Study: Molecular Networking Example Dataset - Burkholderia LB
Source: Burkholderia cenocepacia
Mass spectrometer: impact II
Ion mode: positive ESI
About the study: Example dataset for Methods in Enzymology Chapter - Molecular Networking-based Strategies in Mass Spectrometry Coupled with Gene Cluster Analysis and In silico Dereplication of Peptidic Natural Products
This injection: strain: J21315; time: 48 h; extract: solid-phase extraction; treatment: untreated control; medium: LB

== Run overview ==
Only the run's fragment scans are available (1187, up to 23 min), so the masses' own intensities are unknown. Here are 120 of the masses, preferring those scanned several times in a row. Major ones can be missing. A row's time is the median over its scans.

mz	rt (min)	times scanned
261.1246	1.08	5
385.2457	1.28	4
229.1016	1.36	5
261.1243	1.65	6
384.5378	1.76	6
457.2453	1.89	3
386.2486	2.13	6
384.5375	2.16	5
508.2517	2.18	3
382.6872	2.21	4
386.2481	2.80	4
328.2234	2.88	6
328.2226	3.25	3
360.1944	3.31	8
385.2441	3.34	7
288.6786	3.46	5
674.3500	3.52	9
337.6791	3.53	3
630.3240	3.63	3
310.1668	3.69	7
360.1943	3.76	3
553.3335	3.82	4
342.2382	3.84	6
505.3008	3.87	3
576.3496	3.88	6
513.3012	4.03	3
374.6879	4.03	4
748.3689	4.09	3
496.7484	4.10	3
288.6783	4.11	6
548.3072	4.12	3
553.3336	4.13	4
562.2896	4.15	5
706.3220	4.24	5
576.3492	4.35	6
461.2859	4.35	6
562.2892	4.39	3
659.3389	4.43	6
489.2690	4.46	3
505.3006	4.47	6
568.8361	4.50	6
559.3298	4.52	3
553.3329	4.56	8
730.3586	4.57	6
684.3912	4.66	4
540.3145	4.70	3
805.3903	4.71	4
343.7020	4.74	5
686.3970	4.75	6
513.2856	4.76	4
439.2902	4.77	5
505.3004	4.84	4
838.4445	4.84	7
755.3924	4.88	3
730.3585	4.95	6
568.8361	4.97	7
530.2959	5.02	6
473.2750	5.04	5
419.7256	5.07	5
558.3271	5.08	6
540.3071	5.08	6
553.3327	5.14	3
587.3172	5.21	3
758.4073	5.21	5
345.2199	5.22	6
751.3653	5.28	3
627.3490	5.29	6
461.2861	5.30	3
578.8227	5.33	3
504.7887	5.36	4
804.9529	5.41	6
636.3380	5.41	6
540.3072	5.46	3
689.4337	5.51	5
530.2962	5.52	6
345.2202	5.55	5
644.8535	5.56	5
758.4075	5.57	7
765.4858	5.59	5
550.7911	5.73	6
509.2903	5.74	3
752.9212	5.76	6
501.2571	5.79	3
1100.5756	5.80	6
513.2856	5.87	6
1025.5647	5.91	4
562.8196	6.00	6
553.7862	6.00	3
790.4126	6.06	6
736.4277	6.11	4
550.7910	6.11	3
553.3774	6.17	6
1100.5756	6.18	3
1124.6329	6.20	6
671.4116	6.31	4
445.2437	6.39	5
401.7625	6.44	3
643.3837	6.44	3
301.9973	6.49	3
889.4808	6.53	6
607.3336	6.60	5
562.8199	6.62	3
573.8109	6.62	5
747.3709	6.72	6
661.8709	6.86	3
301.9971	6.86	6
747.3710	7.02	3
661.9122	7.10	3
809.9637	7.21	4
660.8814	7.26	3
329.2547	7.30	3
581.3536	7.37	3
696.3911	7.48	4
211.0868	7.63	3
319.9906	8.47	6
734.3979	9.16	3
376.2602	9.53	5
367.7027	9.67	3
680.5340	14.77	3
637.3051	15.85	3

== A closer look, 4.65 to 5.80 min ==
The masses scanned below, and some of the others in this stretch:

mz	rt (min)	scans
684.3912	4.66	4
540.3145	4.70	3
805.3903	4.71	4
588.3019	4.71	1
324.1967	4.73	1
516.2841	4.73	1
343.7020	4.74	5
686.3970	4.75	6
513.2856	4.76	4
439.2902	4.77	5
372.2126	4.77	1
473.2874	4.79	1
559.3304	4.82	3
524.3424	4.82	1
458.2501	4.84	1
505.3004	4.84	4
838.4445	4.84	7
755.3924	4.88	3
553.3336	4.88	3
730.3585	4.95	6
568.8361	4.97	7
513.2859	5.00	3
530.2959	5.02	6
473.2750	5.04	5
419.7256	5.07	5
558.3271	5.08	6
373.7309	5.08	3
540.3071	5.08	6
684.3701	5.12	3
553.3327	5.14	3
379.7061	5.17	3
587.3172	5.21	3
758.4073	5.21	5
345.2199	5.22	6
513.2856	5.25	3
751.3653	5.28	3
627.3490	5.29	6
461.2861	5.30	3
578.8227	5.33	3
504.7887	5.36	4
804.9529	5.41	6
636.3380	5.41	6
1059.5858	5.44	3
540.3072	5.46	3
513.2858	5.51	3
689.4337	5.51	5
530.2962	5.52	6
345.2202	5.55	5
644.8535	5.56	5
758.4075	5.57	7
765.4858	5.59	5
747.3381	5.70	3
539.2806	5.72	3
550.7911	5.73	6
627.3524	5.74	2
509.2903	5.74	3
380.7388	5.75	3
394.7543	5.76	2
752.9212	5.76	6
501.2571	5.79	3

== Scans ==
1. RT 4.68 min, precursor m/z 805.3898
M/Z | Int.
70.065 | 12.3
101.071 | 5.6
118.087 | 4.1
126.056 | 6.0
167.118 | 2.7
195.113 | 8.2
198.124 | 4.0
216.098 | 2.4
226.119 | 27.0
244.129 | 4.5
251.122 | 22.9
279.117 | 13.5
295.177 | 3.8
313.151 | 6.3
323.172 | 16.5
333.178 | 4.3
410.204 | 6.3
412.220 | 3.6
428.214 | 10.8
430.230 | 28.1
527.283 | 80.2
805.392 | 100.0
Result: Likely formula C37H56N8O10S ([M+H]+, ion C37H57N8O10S+).
Peak assignments: 70.065 C4H8N+ | 101.071 C4H9N2O+ | 118.087 C5H12NO2+ | 126.056 C6H8NO2+ | 198.124 C9H16N3O2+ | 226.119 C10H16N3O3+ | 805.392 C37H57N8O10S+ precursor
Candidates for C37H56N8O10S [M+H]+, with the chance of each: CSCCC(N)C(=O)NC(Cc1ccccc1)C(=O)N1CCCC1C(=O)N1CCCC1C(=O)NC(CCC(N)=O)C(=O)NC(CO)C(=O)NC(C(=O)O)C(C)C (in silico), p=0.19 | none of these, p=0.81

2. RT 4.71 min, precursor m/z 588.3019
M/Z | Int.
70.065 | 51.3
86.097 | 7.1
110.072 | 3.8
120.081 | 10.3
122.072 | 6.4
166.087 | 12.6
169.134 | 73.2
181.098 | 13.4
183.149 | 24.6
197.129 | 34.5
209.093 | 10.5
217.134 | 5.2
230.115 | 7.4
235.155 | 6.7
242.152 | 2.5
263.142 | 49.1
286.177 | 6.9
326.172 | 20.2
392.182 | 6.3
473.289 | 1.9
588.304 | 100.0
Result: Likely formula C29H41N5O8 ([M+H]+, ion C29H42N5O8+).
Peak assignments: 70.065 C4H8N+ | 86.097 C5H12N+ | 110.072 C5H8N3+ | 120.081 C8H10N+ | 122.072 C6H8N3+ | 166.087 C9H12NO2+ | 169.134 C9H17N2O+ | 181.098 C9H13N2O2+ | 183.149 C10H19N2O+ | 197.129 C10H17N2O2+ | 209.093 C10H13N2O3+ | 217.134 C13H17N2O+ | 263.142 C19H19O+ | 588.304 C29H42N5O8+ precursor
Candidates for C29H41N5O8 [M+H]+, with the chance of each: CC(C)C(NC(=O)C1CCCN1)C(=O)NC(CCC(=O)O)C(=O)N1CCCC1C(=O)NC(Cc1ccccc1)C(=O)O, p=0.50 | none of these, p=0.50

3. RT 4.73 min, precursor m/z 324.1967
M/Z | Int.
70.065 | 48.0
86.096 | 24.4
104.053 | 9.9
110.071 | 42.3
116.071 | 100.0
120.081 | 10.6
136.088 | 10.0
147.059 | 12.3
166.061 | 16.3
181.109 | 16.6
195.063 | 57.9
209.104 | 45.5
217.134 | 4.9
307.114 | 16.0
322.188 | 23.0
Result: By mass alone: 116.071 C5H10NO2+, 86.096 C5H12N+, 70.065 C4H8N+. Often a marker: 86.096 (leucine or isoleucine immonium), 70.065 (proline immonium); isomers are possible.

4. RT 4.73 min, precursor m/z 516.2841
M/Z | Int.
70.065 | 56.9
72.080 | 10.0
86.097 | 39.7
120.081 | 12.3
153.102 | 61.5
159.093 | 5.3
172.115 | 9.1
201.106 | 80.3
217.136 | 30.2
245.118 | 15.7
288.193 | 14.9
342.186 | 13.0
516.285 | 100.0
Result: Likely formula C23H41N5O6S ([M+H]+, ion C23H42N5O6S+). Likely class: Polypeptides.
Peak assignments: 70.065 C4H8N+ | 72.080 C4H10N+ | 86.097 C5H12N+ | 120.081 C8H10N+ | 153.102 C8H13N2O+ | 159.093 C7H15N2S+ | 172.115 C9H18NS+ | 201.106 C9H17N2OS+ | 217.136 C10H21N2OS+ | 516.285 C23H42N5O6S+ precursor
Candidates for C23H41N5O6S [M+H]+, with the chance of each: CSCCC(NC(=O)C1CCCN1)C(=O)NC(CC(C)C)C(=O)NCC(=O)NC(C(=O)O)C(C)C (in silico), p=0.13 | CCC(C)C(NC(=O)C(CCSC)NC(=O)C1CCCN1)C(=O)NCC(=O)NC(C(=O)O)C(C)C (in silico), p=0.03 | none of these, p=0.84

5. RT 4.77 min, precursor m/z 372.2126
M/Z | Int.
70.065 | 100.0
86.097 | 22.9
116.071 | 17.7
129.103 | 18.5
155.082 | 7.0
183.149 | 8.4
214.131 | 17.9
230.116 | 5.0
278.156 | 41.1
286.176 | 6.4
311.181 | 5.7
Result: By mass alone: 116.071 C5H10NO2+, 86.097 C5H12N+, 70.065 C4H8N+. Often a marker: 86.097 (leucine or isoleucine immonium), 70.065 (proline immonium); isomers are possible.

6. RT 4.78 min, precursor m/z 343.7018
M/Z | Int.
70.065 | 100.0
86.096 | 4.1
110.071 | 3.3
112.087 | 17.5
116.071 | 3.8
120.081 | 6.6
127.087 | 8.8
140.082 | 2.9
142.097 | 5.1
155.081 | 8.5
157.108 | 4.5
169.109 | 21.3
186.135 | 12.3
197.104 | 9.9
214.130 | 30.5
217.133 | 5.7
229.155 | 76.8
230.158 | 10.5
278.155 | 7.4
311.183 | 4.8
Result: By mass alone: 120.081 C8H10N+, 70.065 C4H8N+. Often a marker: 70.065 (proline immonium); isomers are possible.

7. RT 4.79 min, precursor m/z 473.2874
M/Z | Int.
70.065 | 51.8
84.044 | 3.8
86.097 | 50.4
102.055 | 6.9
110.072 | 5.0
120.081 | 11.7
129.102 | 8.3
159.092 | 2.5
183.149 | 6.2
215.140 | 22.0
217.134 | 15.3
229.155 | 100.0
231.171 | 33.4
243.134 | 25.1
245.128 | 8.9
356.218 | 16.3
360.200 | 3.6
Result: By mass alone: 120.081 C8H10N+, 102.055 C4H8NO2+, 86.097 C5H12N+, 70.065 C4H8N+. Often a marker: 86.097 (leucine or isoleucine immonium), 70.065 (proline immonium); isomers are possible.

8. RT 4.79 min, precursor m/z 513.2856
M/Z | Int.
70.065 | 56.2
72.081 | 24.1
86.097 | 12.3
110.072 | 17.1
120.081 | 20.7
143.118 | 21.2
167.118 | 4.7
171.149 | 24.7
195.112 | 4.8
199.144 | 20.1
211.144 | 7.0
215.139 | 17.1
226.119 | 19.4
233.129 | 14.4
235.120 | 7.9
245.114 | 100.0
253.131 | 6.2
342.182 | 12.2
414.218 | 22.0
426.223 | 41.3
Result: By mass alone: 120.081 C8H10N+, 86.097 C5H12N+, 72.081 C4H10N+, 70.065 C4H8N+. Often a marker: 120.081 (phenylalanine immonium), 70.065 (proline immonium); isomers are possible.

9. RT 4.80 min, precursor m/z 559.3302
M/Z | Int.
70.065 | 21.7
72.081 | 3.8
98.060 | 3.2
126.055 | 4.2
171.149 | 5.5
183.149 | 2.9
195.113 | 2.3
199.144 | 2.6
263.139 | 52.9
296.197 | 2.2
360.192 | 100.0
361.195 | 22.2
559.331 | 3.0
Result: Likely CC(C)C(N)C(=O)NC(C(=O)N1CCCC1C(=O)N1CCCC1C(=O)NC(Cc1ccccc1)C(=O)O)C(C)C or a close isomer (C29H43N5O6, [M+H]+). What was isolated is the M+1 isotope of that ion.

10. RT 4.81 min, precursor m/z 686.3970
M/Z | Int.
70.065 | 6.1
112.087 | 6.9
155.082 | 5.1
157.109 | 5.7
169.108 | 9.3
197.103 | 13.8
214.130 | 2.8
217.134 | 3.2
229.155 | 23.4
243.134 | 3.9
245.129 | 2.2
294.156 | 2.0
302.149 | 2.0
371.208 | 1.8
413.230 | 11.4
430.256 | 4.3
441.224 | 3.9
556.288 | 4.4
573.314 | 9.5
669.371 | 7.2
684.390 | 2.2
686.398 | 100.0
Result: Tentatively CCC(C)C(NC(=O)C1CCCN1C(=O)C(Cc1ccccc1)NC(=O)C1CCCN1C(=O)CNC(=O)C(N)CCCNC(=N)N)C(=O)O or a related isomer (C33H51N9O7, [M+H]+). Likely class: Polypeptides.
Peak assignments: 70.065 C4H8N+ | 112.087 C5H10N3+ | 155.082 C7H11N2O2+ | 157.109 C6H13N4O+ | 169.108 C7H13N4O+ | 214.130 C8H16N5O2+ | 217.134 C13H17N2O+ | 229.155 C11H21N2O3+ | 669.371 C33H49N8O7+ | 686.398 C33H52N9O7+ precursor

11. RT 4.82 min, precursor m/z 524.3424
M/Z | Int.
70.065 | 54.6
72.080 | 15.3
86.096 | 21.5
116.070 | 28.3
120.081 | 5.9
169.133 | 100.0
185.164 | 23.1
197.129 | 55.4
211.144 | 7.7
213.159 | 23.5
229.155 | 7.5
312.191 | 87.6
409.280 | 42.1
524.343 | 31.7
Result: Tentatively CC(C)CC(NC(=O)C(N)C(C)C)C(=O)N1CCCC1C(=O)NC(C(=O)N1CCCC1C(=O)O)C(C)C or a related isomer (C26H45N5O6, [M+H]+). Likely class: Polypeptides.
Peak assignments: 70.065 C4H8N+ | 72.080 C4H10N+ | 86.096 C5H12N+ | 116.070 C5H10NO2+ | 120.081 C8H10N+ | 169.133 C9H17N2O+ | 185.164 C10H21N2O+ | 197.129 C10H17N2O2+ | 211.144 C11H19N2O2+ | 213.159 C11H21N2O2+ | 229.155 C11H21N2O3+ | 312.191 C15H26N3O4+ | 409.280 C21H37N4O4+ | 524.343 C26H46N5O6+ precursor

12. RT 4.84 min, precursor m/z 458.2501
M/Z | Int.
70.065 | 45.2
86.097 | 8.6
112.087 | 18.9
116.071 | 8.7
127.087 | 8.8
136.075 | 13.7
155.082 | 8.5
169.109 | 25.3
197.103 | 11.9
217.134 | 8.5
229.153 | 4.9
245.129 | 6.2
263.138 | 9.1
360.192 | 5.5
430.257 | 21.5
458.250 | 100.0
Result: Likely formula C22H31N7O4 ([M+H]+, ion C22H32N7O4+). Likely class: Carboxylic acids and derivatives.
Peak assignments: 70.065 C4H8N+ | 86.097 C5H12N+ | 112.087 C5H10N3+ | 116.071 C5H10NO2+ | 127.087 C6H11N2O+ | 136.075 C8H10NO+ | 155.082 C7H11N2O2+ | 169.109 C7H13N4O+ | 197.103 C8H13N4O2+ | 217.134 C13H17N2O+ | 245.129 C14H17N2O2+ | 263.138 C14H19N2O3+ | 430.257 C21H32N7O3+ | 458.250 C22H32N7O4+ precursor
Candidates for C22H31N7O4 [M+H]+, with the chance of each: N=C(N)NCCCC1NC(=O)C(Cc2ccccc2)NC(=O)C2CCCN2C(=O)CNC1=O (in silico), p=0.07 | N=C(N)NCCCC1NC(=O)CNC(=O)C2CCCN2C(=O)C(Cc2ccccc2)NC1=O (in silico), p=0.06 | none of these, p=0.87

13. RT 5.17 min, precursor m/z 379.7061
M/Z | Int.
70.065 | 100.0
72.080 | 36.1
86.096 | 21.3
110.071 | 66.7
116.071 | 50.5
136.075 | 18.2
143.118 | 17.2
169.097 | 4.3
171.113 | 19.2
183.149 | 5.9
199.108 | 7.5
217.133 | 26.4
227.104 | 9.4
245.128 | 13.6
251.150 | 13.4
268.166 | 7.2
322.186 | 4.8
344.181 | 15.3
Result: By mass alone: 116.071 C5H10NO2+, 86.096 C5H12N+, 72.080 C4H10N+, 70.065 C4H8N+. Often a marker: 86.096 (leucine or isoleucine immonium), 70.065 (proline immonium); isomers are possible.

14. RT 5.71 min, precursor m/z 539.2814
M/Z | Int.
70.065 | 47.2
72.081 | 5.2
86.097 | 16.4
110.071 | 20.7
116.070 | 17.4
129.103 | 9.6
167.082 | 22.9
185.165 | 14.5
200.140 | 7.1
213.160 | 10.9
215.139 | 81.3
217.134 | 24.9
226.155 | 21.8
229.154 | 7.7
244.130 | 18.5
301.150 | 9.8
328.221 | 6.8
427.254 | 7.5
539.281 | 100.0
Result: By mass alone: 116.070 C5H10NO2+, 86.097 C5H12N+, 72.081 C4H10N+, 70.065 C4H8N+. Often a marker: 86.097 (leucine or isoleucine immonium), 70.065 (proline immonium); isomers are possible.

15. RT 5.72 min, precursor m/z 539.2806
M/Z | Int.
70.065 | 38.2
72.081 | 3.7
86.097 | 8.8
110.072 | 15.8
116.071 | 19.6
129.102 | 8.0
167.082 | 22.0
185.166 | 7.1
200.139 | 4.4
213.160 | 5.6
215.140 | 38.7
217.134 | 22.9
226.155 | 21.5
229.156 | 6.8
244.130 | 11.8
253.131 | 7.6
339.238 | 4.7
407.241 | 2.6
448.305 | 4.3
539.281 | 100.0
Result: By mass alone: 116.071 C5H10NO2+, 86.097 C5H12N+, 72.081 C4H10N+, 70.065 C4H8N+. Often a marker: 86.097 (leucine or isoleucine immonium), 70.065 (proline immonium); isomers are possible.

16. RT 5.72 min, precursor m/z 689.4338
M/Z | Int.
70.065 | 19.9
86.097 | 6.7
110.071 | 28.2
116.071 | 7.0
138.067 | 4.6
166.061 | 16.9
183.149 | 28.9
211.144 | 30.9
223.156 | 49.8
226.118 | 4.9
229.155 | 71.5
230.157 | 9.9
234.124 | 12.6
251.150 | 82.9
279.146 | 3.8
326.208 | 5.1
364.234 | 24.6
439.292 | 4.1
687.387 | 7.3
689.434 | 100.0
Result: Tentatively CC(C)CC(NC(=O)C1CCCN1C(=O)C(CC(C)C)NC(=O)C1CCCN1C(=O)C(CC(C)C)NC(=O)C(N)Cc1cnc[nH]1)C(=O)O or a related isomer (C34H56N8O7, [M+H]+).
Peak assignments: 70.065 C4H8N+ | 86.097 C5H12N+ | 110.071 C5H8N3+ | 116.071 C5H10NO2+ | 138.067 C6H8N3O+ | 166.061 C7H8N3O2+ | 183.149 C10H19N2O+ | 211.144 C11H19N2O2+ | 226.118 C10H16N3O3+ | 229.155 C11H21N2O3+ | 234.124 C12H16N3O2+ | 689.434 C34H57N8O7+ precursor
Candidates for C34H56N8O7 [M+H]+, with the chance of each: CC(C)CC(NC(=O)C1CCCN1C(=O)C(CC(C)C)NC(=O)C1CCCN1C(=O)C(CC(C)C)NC(=O)C(N)Cc1cnc[nH]1)C(=O)O, p=0.31 | CC(C)CC(N)C(=O)NC(Cc1cnc[nH]1)C(=O)NC(CC(C)C)C(=O)N1CCCC1C(=O)NC(CC(C)C)C(=O)N1CCCC1C(=O)O, p=0.04 | none of these, p=0.65

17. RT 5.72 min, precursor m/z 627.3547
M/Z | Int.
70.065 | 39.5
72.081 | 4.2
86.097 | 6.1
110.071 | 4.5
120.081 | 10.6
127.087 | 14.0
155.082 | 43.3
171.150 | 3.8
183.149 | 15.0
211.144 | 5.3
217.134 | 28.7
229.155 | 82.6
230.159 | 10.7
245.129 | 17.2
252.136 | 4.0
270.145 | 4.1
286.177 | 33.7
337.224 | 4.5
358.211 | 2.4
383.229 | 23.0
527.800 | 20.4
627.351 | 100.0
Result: Tentatively Isoleucine, L-prolyl-phenylalanyl-prolylglycyl-prolyl-, CCC(C)C(NC(=O)C1CCCN1C(=O)CNC(=O)C1CCCN1C(=O)C(Cc1ccccc1)NC(=O)C1CCCN1)C(=O)O or a related isomer (C32H46N6O7, [M+H]+). A better scan would help confirm this.
Peak assignments: 70.065 C4H8N+ | 72.081 C4H10N+ | 86.097 C5H12N+ | 110.071 C5H8N3+ | 120.081 C8H10N+ | 127.087 C6H11N2O+ | 155.082 C7H11N2O2+ | 171.150 C9H19N2O+ | 183.149 C10H19N2O+ | 211.144 C11H19N2O2+ | 217.134 C13H17N2O+ | 229.155 C11H21N2O3+ | 245.129 C14H17N2O2+ | 270.145 C12H20N3O4+ | 627.351 C32H47N6O7+ precursor

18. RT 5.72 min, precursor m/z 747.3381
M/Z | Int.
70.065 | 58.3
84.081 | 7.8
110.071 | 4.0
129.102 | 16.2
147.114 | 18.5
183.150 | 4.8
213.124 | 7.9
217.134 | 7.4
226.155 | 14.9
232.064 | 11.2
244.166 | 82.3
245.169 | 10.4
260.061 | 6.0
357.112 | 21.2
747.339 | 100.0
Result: By mass alone: 84.081 C5H10N+, 70.065 C4H8N+. Often a marker: 70.065 (proline immonium); isomers are possible.

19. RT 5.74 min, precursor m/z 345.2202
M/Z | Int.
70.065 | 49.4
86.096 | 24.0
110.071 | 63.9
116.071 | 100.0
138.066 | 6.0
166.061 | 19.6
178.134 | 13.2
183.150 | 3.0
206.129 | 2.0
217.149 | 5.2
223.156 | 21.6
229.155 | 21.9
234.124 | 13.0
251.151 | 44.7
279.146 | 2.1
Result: By mass alone: 116.071 C5H10NO2+, 86.096 C5H12N+, 70.065 C4H8N+. Often a marker: 86.096 (leucine or isoleucine immonium), 70.065 (proline immonium); isomers are possible.

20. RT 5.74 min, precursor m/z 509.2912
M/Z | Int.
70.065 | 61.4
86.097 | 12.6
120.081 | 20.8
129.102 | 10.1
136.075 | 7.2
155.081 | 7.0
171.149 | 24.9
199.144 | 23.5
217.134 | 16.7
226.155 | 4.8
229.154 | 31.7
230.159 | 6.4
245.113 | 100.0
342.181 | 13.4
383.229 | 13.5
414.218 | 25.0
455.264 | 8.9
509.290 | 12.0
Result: By mass alone: 120.081 C8H10N+, 86.097 C5H12N+, 70.065 C4H8N+. Often a marker: 120.081 (phenylalanine immonium), 70.065 (proline immonium); isomers are possible.

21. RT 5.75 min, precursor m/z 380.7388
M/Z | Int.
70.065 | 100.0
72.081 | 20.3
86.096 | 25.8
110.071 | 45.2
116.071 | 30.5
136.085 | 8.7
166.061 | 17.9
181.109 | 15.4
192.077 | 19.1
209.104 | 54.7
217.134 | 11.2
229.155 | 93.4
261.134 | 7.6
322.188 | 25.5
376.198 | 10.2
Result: By mass alone: 116.071 C5H10NO2+, 86.096 C5H12N+, 72.081 C4H10N+, 70.065 C4H8N+. Often a marker: 86.096 (leucine or isoleucine immonium), 70.065 (proline immonium); isomers are possible.

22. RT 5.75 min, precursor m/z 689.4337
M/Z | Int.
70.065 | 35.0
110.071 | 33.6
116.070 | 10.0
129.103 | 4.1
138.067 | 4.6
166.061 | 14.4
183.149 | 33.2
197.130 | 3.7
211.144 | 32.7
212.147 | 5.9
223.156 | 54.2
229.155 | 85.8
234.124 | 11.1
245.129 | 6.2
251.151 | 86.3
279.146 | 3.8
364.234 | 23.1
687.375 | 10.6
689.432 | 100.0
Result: Tentatively CC(C)CC(N)C(=O)NC(Cc1cnc[nH]1)C(=O)NC(CC(C)C)C(=O)N1CCCC1C(=O)NC(CC(C)C)C(=O)N1CCCC1C(=O)O or a related isomer (C34H56N8O7, [M+H]+). Likely class: Polypeptides.
Peak assignments: 70.065 C4H8N+ | 110.071 C5H8N3+ | 116.070 C5H10NO2+ | 129.103 C6H13N2O+ | 138.067 C6H8N3O+ | 166.061 C7H8N3O2+ | 183.149 C10H19N2O+ | 197.130 C10H17N2O2+ | 211.144 C11H19N2O2+ | 229.155 C11H21N2O3+ | 234.124 C12H16N3O2+ | 689.432 C34H57N8O7+ precursor

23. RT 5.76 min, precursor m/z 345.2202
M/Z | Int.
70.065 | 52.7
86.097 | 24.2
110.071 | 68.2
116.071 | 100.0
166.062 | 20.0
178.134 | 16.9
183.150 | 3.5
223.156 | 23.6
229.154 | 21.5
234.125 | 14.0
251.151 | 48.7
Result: Ranked ion formulas (unconfirmed): C17H33N2O3S+ 0.24. By mass alone: 116.071 C5H10NO2+, 86.097 C5H12N+, 70.065 C4H8N+. Often a marker: 86.097 (leucine or isoleucine immonium), 70.065 (proline immonium); isomers are possible.

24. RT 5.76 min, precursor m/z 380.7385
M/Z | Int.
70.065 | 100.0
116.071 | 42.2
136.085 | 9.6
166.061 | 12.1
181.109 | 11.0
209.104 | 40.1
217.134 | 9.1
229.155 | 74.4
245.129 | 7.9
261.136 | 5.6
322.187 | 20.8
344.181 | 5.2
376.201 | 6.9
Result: By mass alone: 116.071 C5H10NO2+, 70.065 C4H8N+. Often a marker: 70.065 (proline immonium); isomers are possible.

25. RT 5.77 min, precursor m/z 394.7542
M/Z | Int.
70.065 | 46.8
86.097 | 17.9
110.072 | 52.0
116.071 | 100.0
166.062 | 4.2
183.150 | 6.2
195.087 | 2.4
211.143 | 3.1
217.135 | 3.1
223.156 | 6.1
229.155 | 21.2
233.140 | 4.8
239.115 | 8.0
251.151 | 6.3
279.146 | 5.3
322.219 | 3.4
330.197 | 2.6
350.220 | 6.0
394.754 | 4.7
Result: By mass alone: 116.071 C5H10NO2+, 86.097 C5H12N+, 70.065 C4H8N+. Often a marker: 86.097 (leucine or isoleucine immonium), 70.065 (proline immonium); isomers are possible.

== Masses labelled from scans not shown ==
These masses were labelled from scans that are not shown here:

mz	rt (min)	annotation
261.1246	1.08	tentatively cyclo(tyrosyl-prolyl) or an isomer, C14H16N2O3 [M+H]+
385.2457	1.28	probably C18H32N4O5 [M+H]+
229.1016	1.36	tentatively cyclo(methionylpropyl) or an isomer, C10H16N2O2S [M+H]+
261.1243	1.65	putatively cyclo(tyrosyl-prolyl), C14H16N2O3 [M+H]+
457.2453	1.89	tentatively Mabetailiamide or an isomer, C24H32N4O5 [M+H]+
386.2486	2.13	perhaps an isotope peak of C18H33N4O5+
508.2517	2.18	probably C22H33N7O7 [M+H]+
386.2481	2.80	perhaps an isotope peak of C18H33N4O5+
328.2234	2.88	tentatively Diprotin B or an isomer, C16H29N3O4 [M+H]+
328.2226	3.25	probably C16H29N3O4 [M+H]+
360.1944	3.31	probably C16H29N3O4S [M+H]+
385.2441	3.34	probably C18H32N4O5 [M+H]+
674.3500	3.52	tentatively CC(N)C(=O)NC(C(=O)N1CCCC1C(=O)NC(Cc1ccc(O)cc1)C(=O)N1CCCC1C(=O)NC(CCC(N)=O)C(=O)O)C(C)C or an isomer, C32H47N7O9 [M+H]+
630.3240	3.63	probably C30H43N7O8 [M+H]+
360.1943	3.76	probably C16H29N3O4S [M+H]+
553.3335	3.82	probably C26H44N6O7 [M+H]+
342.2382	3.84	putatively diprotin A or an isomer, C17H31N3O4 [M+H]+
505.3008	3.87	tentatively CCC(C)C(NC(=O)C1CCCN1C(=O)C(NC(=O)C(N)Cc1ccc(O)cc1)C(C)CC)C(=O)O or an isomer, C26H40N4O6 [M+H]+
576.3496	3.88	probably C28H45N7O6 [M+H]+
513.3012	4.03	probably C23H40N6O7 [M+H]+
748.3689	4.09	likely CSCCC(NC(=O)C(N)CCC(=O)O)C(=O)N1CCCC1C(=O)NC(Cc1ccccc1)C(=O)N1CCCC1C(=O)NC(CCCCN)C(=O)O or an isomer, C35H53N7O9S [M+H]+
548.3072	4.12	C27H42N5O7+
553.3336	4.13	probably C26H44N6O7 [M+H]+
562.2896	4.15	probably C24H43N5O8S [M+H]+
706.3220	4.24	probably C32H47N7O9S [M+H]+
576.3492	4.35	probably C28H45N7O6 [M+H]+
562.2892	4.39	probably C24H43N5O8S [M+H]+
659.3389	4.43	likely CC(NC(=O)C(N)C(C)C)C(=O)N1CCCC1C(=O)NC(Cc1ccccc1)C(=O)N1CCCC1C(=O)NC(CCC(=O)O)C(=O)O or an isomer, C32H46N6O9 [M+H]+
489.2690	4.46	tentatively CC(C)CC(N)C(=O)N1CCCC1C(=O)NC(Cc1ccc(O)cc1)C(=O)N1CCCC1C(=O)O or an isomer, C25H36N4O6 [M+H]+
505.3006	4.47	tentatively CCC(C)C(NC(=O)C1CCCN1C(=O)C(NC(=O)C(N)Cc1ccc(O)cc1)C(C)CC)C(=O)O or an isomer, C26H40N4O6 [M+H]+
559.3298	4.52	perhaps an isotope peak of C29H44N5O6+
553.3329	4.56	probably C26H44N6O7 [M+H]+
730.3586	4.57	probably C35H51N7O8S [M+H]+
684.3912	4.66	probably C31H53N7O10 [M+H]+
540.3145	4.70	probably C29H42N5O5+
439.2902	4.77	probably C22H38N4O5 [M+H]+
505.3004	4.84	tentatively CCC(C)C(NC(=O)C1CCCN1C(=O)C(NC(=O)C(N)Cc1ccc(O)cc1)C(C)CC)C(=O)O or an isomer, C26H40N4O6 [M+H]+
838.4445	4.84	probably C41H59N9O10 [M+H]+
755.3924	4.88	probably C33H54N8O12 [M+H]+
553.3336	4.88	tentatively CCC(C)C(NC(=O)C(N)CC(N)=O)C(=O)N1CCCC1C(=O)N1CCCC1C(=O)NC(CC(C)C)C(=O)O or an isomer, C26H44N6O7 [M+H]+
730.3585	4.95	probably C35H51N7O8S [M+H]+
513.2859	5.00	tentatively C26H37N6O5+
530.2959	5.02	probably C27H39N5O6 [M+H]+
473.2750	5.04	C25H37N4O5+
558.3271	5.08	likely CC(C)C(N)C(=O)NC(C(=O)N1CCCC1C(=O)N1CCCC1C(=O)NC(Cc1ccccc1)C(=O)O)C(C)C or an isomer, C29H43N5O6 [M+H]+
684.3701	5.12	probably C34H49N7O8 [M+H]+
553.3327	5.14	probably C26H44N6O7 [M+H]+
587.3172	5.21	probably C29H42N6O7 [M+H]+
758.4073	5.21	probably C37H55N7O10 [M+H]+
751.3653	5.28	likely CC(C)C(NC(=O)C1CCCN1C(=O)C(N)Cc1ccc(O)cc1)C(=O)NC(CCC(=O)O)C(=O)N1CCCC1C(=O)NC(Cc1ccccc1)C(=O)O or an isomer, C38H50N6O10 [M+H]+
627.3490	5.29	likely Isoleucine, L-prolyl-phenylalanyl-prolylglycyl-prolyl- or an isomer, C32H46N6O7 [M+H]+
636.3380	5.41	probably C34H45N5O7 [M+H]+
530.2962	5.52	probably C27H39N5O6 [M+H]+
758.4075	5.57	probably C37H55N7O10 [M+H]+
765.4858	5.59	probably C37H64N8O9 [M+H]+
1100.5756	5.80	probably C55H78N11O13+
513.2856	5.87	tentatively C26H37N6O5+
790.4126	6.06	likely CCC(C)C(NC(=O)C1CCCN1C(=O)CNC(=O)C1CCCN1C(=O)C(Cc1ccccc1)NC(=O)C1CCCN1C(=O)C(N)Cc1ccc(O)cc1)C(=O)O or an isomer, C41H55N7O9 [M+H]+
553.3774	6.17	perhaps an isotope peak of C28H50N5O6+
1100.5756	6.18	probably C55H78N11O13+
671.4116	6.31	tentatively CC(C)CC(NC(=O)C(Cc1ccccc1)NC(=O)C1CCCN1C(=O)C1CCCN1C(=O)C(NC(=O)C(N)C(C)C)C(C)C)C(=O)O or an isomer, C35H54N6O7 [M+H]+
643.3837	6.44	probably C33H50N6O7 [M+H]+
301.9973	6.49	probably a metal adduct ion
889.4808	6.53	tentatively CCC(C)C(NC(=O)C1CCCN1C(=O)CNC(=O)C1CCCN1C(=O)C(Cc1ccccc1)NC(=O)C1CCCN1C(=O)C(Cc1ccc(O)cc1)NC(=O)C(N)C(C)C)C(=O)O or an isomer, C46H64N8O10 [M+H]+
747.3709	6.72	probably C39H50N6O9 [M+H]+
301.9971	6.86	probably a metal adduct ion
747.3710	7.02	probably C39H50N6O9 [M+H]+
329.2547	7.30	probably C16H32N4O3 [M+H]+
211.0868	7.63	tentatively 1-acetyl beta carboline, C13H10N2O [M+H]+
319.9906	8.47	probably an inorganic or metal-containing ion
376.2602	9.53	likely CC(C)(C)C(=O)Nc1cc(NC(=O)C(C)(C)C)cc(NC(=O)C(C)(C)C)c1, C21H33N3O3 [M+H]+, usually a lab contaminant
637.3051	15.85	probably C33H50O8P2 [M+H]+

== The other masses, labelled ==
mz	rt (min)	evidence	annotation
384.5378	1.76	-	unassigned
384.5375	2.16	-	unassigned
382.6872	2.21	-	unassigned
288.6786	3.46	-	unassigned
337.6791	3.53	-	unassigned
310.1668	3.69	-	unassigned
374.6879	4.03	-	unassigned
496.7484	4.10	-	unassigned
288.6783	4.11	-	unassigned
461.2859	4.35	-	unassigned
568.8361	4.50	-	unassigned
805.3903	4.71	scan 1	probably C37H56N8O10S [M+H]+
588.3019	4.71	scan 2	probably C29H41N5O8 [M+H]+
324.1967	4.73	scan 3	unassigned
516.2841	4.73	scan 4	probably C23H41N5O6S [M+H]+
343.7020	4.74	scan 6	unassigned
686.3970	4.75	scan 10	tentatively CCC(C)C(NC(=O)C1CCCN1C(=O)C(Cc1ccccc1)NC(=O)C1CCCN1C(=O)CNC(=O)C(N)CCCNC(=N)N)C(=O)O or an isomer, C33H51N9O7 [M+H]+
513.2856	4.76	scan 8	unassigned
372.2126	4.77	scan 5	unassigned
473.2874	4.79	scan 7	unassigned
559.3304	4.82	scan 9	perhaps an isotope peak of C29H44N5O6+
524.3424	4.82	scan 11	tentatively CC(C)CC(NC(=O)C(N)C(C)C)C(=O)N1CCCC1C(=O)NC(C(=O)N1CCCC1C(=O)O)C(C)C or an isomer, C26H45N5O6 [M+H]+
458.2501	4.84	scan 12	probably C22H31N7O4 [M+H]+
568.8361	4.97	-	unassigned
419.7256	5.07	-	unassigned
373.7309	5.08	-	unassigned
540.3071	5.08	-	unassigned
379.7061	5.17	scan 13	unassigned
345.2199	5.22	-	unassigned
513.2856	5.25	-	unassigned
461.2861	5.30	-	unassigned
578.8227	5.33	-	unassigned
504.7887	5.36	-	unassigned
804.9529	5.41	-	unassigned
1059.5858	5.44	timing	probably [2M+H]+ of the molecule that gives 530.2962 (C27H39N5O6)
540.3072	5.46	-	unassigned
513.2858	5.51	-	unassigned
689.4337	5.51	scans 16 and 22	tentatively CC(C)CC(NC(=O)C1CCCN1C(=O)C(CC(C)C)NC(=O)C1CCCN1C(=O)C(CC(C)C)NC(=O)C(N)Cc1cnc[nH]1)C(=O)O or an isomer, C34H56N8O7 [M+H]+
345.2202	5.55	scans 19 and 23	unassigned
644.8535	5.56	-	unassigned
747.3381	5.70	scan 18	unassigned
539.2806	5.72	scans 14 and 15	unassigned
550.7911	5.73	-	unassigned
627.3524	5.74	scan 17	tentatively Isoleucine, L-prolyl-phenylalanyl-prolylglycyl-prolyl- or an isomer, C32H46N6O7 [M+H]+
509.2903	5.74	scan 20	unassigned
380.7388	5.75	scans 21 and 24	unassigned
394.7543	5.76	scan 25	unassigned
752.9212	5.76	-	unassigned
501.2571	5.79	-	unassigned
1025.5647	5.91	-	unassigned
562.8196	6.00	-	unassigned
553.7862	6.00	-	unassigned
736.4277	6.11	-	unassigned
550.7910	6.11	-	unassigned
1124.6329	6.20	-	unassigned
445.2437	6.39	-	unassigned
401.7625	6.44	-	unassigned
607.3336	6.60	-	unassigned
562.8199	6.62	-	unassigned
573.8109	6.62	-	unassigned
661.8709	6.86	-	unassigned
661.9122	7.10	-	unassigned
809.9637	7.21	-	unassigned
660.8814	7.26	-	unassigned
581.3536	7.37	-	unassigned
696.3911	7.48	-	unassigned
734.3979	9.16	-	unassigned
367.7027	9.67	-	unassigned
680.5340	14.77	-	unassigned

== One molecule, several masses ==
- At 5.52 min, 2 masses probably come from one molecule, C27H39N5O6: 530.2962 [M+H]+ and 1059.5858 [2M+H]+.